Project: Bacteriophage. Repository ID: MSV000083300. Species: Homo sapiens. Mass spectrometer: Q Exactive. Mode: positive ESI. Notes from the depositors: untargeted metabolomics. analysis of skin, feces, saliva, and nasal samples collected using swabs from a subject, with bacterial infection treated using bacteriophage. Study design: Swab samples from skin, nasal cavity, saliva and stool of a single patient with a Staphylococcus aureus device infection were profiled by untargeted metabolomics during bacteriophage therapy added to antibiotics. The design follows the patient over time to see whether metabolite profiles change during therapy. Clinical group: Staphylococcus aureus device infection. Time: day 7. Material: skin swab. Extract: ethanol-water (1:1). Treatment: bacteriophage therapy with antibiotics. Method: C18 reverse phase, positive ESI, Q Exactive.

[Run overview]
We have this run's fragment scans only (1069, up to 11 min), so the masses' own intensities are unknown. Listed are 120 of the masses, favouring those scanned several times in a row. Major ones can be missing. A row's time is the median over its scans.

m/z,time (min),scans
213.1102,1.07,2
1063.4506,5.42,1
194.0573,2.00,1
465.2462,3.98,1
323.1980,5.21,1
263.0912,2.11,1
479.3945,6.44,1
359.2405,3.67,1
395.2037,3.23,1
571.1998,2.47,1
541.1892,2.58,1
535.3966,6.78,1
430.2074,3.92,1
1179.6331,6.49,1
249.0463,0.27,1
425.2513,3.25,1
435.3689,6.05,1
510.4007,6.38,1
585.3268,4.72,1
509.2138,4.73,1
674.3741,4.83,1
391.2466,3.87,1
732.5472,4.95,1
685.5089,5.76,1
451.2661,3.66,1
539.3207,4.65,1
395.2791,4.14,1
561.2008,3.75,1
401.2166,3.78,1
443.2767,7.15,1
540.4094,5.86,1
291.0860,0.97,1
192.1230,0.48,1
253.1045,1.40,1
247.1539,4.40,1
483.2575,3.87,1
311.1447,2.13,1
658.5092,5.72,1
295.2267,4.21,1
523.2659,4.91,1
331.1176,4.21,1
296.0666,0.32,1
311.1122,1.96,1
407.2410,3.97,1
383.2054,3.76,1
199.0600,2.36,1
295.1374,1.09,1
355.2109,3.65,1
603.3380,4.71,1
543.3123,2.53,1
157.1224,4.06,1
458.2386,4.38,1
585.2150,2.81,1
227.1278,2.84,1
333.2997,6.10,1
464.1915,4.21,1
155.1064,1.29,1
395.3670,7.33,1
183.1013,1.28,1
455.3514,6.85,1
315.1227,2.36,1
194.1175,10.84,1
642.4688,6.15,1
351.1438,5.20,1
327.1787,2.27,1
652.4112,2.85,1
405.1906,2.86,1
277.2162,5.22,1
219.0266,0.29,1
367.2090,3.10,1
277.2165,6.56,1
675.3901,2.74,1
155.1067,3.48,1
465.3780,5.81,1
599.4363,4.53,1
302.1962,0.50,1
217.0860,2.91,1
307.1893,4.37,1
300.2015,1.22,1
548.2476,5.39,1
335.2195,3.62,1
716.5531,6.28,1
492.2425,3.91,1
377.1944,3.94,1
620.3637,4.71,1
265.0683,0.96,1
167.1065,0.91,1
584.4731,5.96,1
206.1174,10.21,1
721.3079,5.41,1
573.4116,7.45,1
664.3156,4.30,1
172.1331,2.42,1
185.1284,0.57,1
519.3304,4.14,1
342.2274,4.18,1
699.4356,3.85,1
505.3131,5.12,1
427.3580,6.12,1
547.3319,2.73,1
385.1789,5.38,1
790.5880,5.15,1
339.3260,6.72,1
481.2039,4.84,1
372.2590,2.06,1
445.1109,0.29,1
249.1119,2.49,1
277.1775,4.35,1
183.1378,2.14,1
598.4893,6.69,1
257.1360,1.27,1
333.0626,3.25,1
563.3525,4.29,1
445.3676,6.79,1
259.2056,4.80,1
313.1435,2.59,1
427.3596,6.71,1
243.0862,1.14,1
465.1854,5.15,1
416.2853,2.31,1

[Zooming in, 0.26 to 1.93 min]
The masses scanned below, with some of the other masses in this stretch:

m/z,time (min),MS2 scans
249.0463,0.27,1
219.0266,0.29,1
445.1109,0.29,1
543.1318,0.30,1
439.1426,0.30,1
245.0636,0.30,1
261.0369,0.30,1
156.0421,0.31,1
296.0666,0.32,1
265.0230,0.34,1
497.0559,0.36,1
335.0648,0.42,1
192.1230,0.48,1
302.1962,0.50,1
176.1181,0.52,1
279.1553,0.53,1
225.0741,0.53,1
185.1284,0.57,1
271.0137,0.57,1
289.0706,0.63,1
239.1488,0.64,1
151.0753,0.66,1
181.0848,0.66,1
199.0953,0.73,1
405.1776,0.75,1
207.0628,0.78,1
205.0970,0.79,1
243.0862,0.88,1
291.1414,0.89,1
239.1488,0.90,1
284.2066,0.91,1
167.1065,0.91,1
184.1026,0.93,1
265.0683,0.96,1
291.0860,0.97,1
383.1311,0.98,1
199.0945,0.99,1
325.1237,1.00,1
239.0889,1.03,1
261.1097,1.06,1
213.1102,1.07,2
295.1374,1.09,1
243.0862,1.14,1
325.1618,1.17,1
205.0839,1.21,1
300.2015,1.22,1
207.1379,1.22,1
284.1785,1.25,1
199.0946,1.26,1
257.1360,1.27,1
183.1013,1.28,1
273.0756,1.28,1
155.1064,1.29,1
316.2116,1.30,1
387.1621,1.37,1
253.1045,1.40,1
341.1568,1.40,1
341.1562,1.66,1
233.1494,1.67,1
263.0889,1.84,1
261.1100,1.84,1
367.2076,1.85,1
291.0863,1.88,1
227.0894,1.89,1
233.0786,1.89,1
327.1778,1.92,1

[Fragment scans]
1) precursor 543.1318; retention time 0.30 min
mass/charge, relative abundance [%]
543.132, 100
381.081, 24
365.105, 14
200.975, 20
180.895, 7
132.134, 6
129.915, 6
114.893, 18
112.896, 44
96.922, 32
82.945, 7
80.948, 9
Best ion formula, uncertain: C21H28NaO15+. A better scan would help confirm this.

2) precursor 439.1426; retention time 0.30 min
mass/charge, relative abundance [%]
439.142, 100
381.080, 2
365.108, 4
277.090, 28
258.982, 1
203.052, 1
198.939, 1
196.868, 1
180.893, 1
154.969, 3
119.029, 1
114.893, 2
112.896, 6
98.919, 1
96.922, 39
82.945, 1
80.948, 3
Ion C15H28NaO13+, likely [M+Na]+ of C15H28O13; structure open.

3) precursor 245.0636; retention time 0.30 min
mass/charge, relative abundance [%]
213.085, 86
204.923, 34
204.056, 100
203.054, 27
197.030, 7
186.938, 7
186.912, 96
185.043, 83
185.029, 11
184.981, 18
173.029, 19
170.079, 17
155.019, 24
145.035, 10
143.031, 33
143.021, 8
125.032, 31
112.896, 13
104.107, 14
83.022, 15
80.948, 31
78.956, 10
Mass differences fit C2H2O to 203.054, C2H4O2 to 185.043. No formula scored well. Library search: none.

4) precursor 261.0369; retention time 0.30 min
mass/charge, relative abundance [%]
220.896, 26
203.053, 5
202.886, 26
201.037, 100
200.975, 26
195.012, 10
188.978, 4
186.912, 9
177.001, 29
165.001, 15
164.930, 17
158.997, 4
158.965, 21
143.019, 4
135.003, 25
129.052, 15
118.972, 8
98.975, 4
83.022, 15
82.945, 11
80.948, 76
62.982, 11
Best ion formula, uncertain: C11H10NaO6+. This ion alone may not settle the call.

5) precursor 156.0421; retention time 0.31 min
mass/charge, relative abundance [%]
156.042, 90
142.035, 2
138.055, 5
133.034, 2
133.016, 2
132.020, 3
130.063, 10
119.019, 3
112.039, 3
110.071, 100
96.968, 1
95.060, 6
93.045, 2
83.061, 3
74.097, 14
No formula scored well. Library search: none.

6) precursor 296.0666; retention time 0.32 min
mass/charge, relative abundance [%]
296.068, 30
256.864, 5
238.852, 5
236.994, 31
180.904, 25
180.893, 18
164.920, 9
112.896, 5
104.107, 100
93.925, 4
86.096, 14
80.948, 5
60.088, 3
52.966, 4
Likely Glycero-3-phosphocholine, C[N+](C)(C)CCOP(=O)([O-])OCC(O)CO (C8H20NO6P, [M+K]+).
Assigned peaks: 86.096 C5H12N+ | 104.107 C5H14NO+ choline | 296.068 C8H20KNO6P+ (precursor)
Chance of each structure for C8H20NO6P [M+K]+: Glycero-3-phosphocholine, C[N+](C)(C)CCOP(=O)([O-])OCC(O)CO: 0.88 | none of these: 0.12

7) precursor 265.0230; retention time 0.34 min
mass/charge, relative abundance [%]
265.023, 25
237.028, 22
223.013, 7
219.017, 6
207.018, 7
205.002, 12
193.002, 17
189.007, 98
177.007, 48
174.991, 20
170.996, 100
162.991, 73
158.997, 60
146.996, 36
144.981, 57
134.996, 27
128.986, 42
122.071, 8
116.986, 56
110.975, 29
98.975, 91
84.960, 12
Reads as calcium adduct ion (CaC7H13O8+).

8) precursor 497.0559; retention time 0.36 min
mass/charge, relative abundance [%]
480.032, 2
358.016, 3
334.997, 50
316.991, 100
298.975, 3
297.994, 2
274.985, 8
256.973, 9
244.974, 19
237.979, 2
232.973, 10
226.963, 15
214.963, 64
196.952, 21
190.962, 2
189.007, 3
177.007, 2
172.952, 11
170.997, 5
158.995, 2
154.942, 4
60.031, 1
Reads as inorganic or metal-containing ion.

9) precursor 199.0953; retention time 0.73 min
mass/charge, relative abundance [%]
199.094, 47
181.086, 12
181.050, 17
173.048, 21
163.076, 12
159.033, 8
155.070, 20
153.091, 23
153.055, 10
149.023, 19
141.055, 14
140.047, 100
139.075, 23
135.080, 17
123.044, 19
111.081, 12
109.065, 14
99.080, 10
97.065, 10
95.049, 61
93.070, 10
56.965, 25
Mass differences fit H2O to 181.086, C2H4O2 to 139.075, CH2O2 + H2O to 135.080. By mass alone: 155.070 C8H11O3+, 153.091 C9H13O2+, 153.055 C8H9O3+, 141.055 C7H9O3+, 135.080 C9H11O+, 123.044 C7H7O2+, 111.081 C7H11O+, 109.065 C7H9O+, 99.080 C6H11O+, 97.065 C6H9O+, 95.049 C6H7O+, 93.070 C7H9+. No formula scored well. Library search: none.

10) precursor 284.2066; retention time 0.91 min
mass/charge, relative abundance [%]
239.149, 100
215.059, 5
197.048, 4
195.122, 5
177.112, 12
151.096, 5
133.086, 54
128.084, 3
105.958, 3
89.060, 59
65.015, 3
Tentatively 3,6,9,12,15-Pentaoxaheptadecan-1-ol, CCOCCOCCOCCOCCOCCO (C12H26O6, [M+NH4]+). Likely class: Organooxygen compounds.
Assigned peaks: 89.060 C4H9O2+ | 133.086 C6H13O3+ | 151.096 C6H15O4+ | 195.122 C8H19O5+ loss of C4H11NO | 239.149 C10H23O6+ loss of C2H7N
Chance of each structure for C12H26O6 [M+NH4]+: 3,6,9,12,15-Pentaoxaheptadecan-1-ol, CCOCCOCCOCCOCCOCCO: 0.54 | none of these: 0.46

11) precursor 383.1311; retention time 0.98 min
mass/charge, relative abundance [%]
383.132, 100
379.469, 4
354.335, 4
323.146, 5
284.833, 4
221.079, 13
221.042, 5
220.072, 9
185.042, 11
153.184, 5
Ion C16H24NaO9+, likely [M+Na]+ of C16H24O9; structure open.
Assigned peaks: 185.042 C6H10NaO5+ | 220.072 C10H13NaO4+• | 221.042 C9H10NaO5+ | 221.079 C10H14NaO4+ | 383.132 C16H24NaO9+ (precursor)

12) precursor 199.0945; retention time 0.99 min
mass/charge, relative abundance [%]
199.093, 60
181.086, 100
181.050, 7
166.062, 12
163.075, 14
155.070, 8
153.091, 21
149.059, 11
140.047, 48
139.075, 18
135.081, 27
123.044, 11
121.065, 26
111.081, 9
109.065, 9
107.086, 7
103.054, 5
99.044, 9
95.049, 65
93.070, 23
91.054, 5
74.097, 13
Mass differences fit 2 H2O to 163.075. By mass alone: 155.070 C8H11O3+, 123.044 C7H7O2+, 121.065 C8H9O+, 99.044 C5H7O2+, 95.049 C6H7O+, 91.054 C7H7+. No formula scored well. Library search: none.

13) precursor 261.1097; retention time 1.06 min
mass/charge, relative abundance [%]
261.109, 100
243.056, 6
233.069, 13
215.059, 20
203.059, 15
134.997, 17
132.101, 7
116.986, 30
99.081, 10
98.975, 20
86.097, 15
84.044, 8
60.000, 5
By mass alone: 99.081 C6H11O+, 86.097 C5H12N+, 84.044 C4H6NO+. Often a marker: 86.097 (leucine or isoleucine immonium), 84.044 (glutamate or glutamine fragment); isomers are possible. No formula scored well. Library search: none.

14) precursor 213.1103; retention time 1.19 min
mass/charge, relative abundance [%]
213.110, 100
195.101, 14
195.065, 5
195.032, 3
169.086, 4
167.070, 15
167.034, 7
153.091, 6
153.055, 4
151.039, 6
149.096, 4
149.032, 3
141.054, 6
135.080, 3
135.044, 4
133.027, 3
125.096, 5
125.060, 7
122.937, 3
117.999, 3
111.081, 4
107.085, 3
Mass differences fit H2O to 195.101. By mass alone: 169.086 C9H13O3+, 153.091 C9H13O2+, 153.055 C8H9O3+, 149.096 C10H13O+, 141.054 C7H9O3+, 125.096 C8H13O+, 107.085 C8H11+. No formula scored well. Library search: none.

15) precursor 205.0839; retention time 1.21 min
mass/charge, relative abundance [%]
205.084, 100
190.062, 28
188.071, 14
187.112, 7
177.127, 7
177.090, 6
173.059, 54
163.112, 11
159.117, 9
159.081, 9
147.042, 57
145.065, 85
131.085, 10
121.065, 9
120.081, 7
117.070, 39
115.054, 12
Best ion formula, uncertain: C10H14NaO3+.
Assigned peaks: 115.054 C9H7+ | 117.070 C9H9+ | 121.065 C8H9O+ loss of C2H5NaO2 | 131.085 C10H11+ | 145.065 C10H9O+ | 147.042 C7H8NaO2+ loss of C3H6O | 205.084 C10H14NaO3+ (precursor)
Chance of each structure for C10H14O3 [M+Na]+: 2,2,6-trimethyl-7,7a-dihydro-3aH-1,3-benzodioxol-4-one, CC1=CC(=O)C2OC(C)(C)OC2C1: 0.07 | 2,2,3a-trimethyl-4,7a-dihydro-1,3-benzodioxol-5-one, CC1(C)OC2C=CC(=O)CC2(C)O1: 0.05 | 5-[(4S)-2,2-dimethyl-1,3-dioxolan-4-yl]penta-2,4-dienal, CC1(C)OCC(C=CC=CC=O)O1: 0.04 | 2,2-dimethyl-4,4a,8,8a-tetrahydro-1,3-benzodioxin-5-one, CC1(C)OCC2C(=O)C=CCC2O1: 0.04 | none of these: 0.80

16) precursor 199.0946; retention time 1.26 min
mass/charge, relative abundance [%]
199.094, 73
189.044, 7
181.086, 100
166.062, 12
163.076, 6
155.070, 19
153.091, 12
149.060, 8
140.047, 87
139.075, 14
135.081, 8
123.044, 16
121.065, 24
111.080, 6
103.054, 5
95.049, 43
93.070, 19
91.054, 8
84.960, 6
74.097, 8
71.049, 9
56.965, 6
Best ion formula, uncertain: C8H16NaO4+. This ion alone may not settle the call.

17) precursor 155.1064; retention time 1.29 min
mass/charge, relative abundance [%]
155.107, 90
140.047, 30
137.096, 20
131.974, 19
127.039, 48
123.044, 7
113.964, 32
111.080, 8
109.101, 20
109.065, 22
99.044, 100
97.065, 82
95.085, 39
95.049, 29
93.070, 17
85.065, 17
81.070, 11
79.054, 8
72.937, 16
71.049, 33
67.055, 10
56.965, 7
Ion C9H15O2+, likely [M+H]+ of C9H14O2; structure open.
Assigned peaks: 67.055 C5H7+ loss of C4H8O2 | 71.049 C4H7O+ loss of C5H8O | 79.054 C6H7+ loss of C3H8O2 | 81.070 C6H9+ loss of C3H6O2 | 85.065 C5H9O+ loss of C4H6O | 93.070 C7H9+ loss of C2H6O2 | 95.049 C6H7O+ loss of C3H8O | 95.085 C7H11+ loss of C2H4O2 | 97.065 C6H9O+ loss of C3H6O | 99.044 C5H7O2+ loss of C4H8 | 109.065 C7H9O+ loss of C2H6O | 109.101 C8H13+ loss of CH2O2 | 111.080 C7H11O+ loss of C2H4O | 137.096 C9H13O+ loss of H2O | 155.107 C9H15O2+ (precursor)

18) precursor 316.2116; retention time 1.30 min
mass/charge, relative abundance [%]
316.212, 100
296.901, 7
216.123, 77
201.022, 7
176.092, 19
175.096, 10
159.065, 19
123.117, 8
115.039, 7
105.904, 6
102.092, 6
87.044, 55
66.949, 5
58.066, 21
Ion C16H30NO5+, likely [M+H]+ of C16H29NO5; structure open.
Assigned peaks: 58.066 C3H8N+ | 87.044 C4H7O2+ | 102.092 C5H12NO+ | 115.039 C5H7O3+ | 123.117 C9H15+ | 159.065 C7H11O4+ | 175.096 C8H15O4+ | 176.092 C7H14NO4+ | 216.123 C10H18NO4+ | 316.212 C16H30NO5+ (precursor)
Chance of each structure for C16H29NO5 [M+H]+: COC(=O)CCC(=O)OCCN1C(C)(C)CC(O)CC1(C)C: 0.49 | C=C(CC(=O)OC)OOCCN1C(C)(C)CC(O)CC1(C)C: 0.06 | COC(=O)CCC(=O)OCCN1C(C)(C)CCC(O)C1(C)C: 0.03 | none of these: 0.42

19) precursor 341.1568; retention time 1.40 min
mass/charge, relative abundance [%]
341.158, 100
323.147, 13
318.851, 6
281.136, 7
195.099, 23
Ion C15H26NaO7+, likely [M+Na]+ of C15H26O7; structure open. A better scan would help confirm this.
Assigned peaks: 195.099 C9H16NaO3+ | 281.136 C13H22NaO5+ loss of C2H4O2 | 323.147 C15H24NaO6+ loss of H2O | 341.158 C15H26NaO7+ (precursor)

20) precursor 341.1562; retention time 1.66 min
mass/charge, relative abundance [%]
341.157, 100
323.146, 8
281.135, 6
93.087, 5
Best ion formula, uncertain: C15H26NaO7+. A better scan would help confirm this.
Assigned peaks: 281.135 C13H22NaO5+ loss of C2H4O2 | 323.146 C15H24NaO6+ loss of H2O | 341.157 C15H26NaO7+ (precursor)

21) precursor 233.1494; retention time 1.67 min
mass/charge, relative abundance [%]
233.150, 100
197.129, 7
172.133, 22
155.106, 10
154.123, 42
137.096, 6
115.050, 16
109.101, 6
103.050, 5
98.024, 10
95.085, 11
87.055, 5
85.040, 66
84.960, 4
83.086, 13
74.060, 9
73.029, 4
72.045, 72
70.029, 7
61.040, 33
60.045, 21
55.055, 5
Ion C10H21N2O4+, likely [M+H]+ of C10H20N2O4; structure open.
Assigned peaks: 55.055 C4H7+ | 60.045 C2H6NO+ | 70.029 C3H4NO+ | 72.045 C3H6NO+ | 73.029 C3H5O2+ | 74.060 C3H8NO+ | 83.086 C6H11+ | 85.040 C3H5N2O+ | 87.055 C3H7N2O+ | 95.085 C7H11+ | 98.024 C4H4NO2+ | 103.050 C3H7N2O2+ | 109.101 C8H13+ | 115.050 C4H7N2O2+ | 137.096 C9H13O+ | 154.123 C9H16NO+ loss of CH5NO3 | 155.106 C9H15O2+ loss of CH6N2O2 | 172.133 C9H18NO2+ loss of CH3NO2 | 197.129 C10H17N2O2+ loss of 2 H2O | 233.150 C10H21N2O4+ (precursor)

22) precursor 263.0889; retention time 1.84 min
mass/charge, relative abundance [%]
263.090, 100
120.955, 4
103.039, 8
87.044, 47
Best ion formula, uncertain: C12H16NaO5+. This ion alone may not settle the call.
Assigned peaks: 87.044 C4H7O2+ | 103.039 C4H7O3+ | 263.090 C12H16NaO5+ (precursor)

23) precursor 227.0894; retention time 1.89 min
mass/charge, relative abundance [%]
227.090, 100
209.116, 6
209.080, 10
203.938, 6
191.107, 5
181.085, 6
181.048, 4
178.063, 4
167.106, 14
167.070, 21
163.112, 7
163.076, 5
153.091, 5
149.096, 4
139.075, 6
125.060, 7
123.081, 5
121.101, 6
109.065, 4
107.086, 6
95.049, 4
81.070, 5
Mass differences fit H2O to 209.080, CH2O2 to 181.085, C2H6O to 181.048. By mass alone: 125.060 C7H9O2+, 121.101 C9H13+, 81.070 C6H9+. No formula scored well. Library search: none.

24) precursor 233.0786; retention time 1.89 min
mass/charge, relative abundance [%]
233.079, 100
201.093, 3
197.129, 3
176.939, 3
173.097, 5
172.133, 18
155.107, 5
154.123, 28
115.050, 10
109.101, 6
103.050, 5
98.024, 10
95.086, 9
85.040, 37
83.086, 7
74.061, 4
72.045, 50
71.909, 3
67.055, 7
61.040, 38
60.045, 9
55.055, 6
Ion formula C11H14NaO4+; adduct and structure open. Possibly formed in the source. Some main peaks are unassigned, so the spectrum may be mixed.

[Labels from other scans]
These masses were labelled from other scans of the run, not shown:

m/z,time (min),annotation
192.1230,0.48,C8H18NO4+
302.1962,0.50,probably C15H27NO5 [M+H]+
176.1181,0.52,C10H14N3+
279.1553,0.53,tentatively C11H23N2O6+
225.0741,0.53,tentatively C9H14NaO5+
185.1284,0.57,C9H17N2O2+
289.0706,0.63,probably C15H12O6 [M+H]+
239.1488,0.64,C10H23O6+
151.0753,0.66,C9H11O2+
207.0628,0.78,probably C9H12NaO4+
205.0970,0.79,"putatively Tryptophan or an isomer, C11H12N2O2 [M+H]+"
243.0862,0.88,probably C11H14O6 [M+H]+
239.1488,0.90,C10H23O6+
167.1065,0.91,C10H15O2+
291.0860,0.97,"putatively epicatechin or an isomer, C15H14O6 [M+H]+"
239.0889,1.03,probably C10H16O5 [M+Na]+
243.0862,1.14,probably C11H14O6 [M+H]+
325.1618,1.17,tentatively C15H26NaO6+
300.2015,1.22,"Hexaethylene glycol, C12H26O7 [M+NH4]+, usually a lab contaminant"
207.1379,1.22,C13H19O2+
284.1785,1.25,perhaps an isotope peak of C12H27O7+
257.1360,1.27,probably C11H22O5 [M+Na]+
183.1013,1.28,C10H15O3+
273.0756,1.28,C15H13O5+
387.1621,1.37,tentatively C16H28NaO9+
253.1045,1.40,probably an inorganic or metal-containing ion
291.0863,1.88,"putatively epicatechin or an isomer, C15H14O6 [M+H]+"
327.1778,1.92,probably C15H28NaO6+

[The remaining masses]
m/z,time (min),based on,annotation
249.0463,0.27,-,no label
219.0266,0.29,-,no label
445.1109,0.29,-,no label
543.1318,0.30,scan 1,tentatively C21H28NaO15+
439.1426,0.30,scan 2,probably C15H28O13 [M+Na]+
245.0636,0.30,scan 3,no label
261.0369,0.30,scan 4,tentatively C11H10NaO6+
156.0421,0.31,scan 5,no label
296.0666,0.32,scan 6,"likely Glycero-3-phosphocholine, C8H20NO6P [M+K]+"
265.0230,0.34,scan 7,probably a calcium adduct ion
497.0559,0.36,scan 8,probably an inorganic or metal-containing ion
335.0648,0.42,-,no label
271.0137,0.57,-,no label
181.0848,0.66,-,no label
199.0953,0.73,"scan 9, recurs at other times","no label (perhaps background, or a peak's tail)"
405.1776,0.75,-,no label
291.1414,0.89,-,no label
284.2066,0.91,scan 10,"tentatively 3,6,9,12,15-Pentaoxaheptadecan-1-ol, C12H26O6 [M+NH4]+, usually a lab contaminant"
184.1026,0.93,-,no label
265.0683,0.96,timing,probably [M+Na]+ of the molecule that gives 243.0862 (C11H14O6)
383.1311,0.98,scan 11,probably C16H24O9 [M+Na]+
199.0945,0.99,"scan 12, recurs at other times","no label (perhaps background, or a peak's tail)"
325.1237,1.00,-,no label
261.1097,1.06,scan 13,no label
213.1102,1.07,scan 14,no label
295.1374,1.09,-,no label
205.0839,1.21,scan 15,tentatively C10H14NaO3+
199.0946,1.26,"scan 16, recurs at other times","tentatively C8H16NaO4+ (perhaps background, or a peak's tail)"
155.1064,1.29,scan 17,probably C9H14O2 [M+H]+
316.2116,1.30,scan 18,probably C16H29NO5 [M+H]+
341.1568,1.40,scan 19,probably C15H26O7 [M+Na]+
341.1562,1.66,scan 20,tentatively C15H26NaO7+
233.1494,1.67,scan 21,probably C10H20N2O4 [M+H]+
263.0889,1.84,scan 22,tentatively C12H16NaO5+
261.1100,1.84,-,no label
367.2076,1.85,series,"likely a PEG-type polymer or detergent, one of a series 44.026 Da apart in neutral mass"
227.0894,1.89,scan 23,no label
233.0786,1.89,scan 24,probably C11H14NaO4+ (the spectrum may be mixed)

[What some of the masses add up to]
- At 0.88 min, 2 masses probably come from one molecule, C11H14O6: 243.0862 [M+H]+ and 265.0683 [M+Na]+.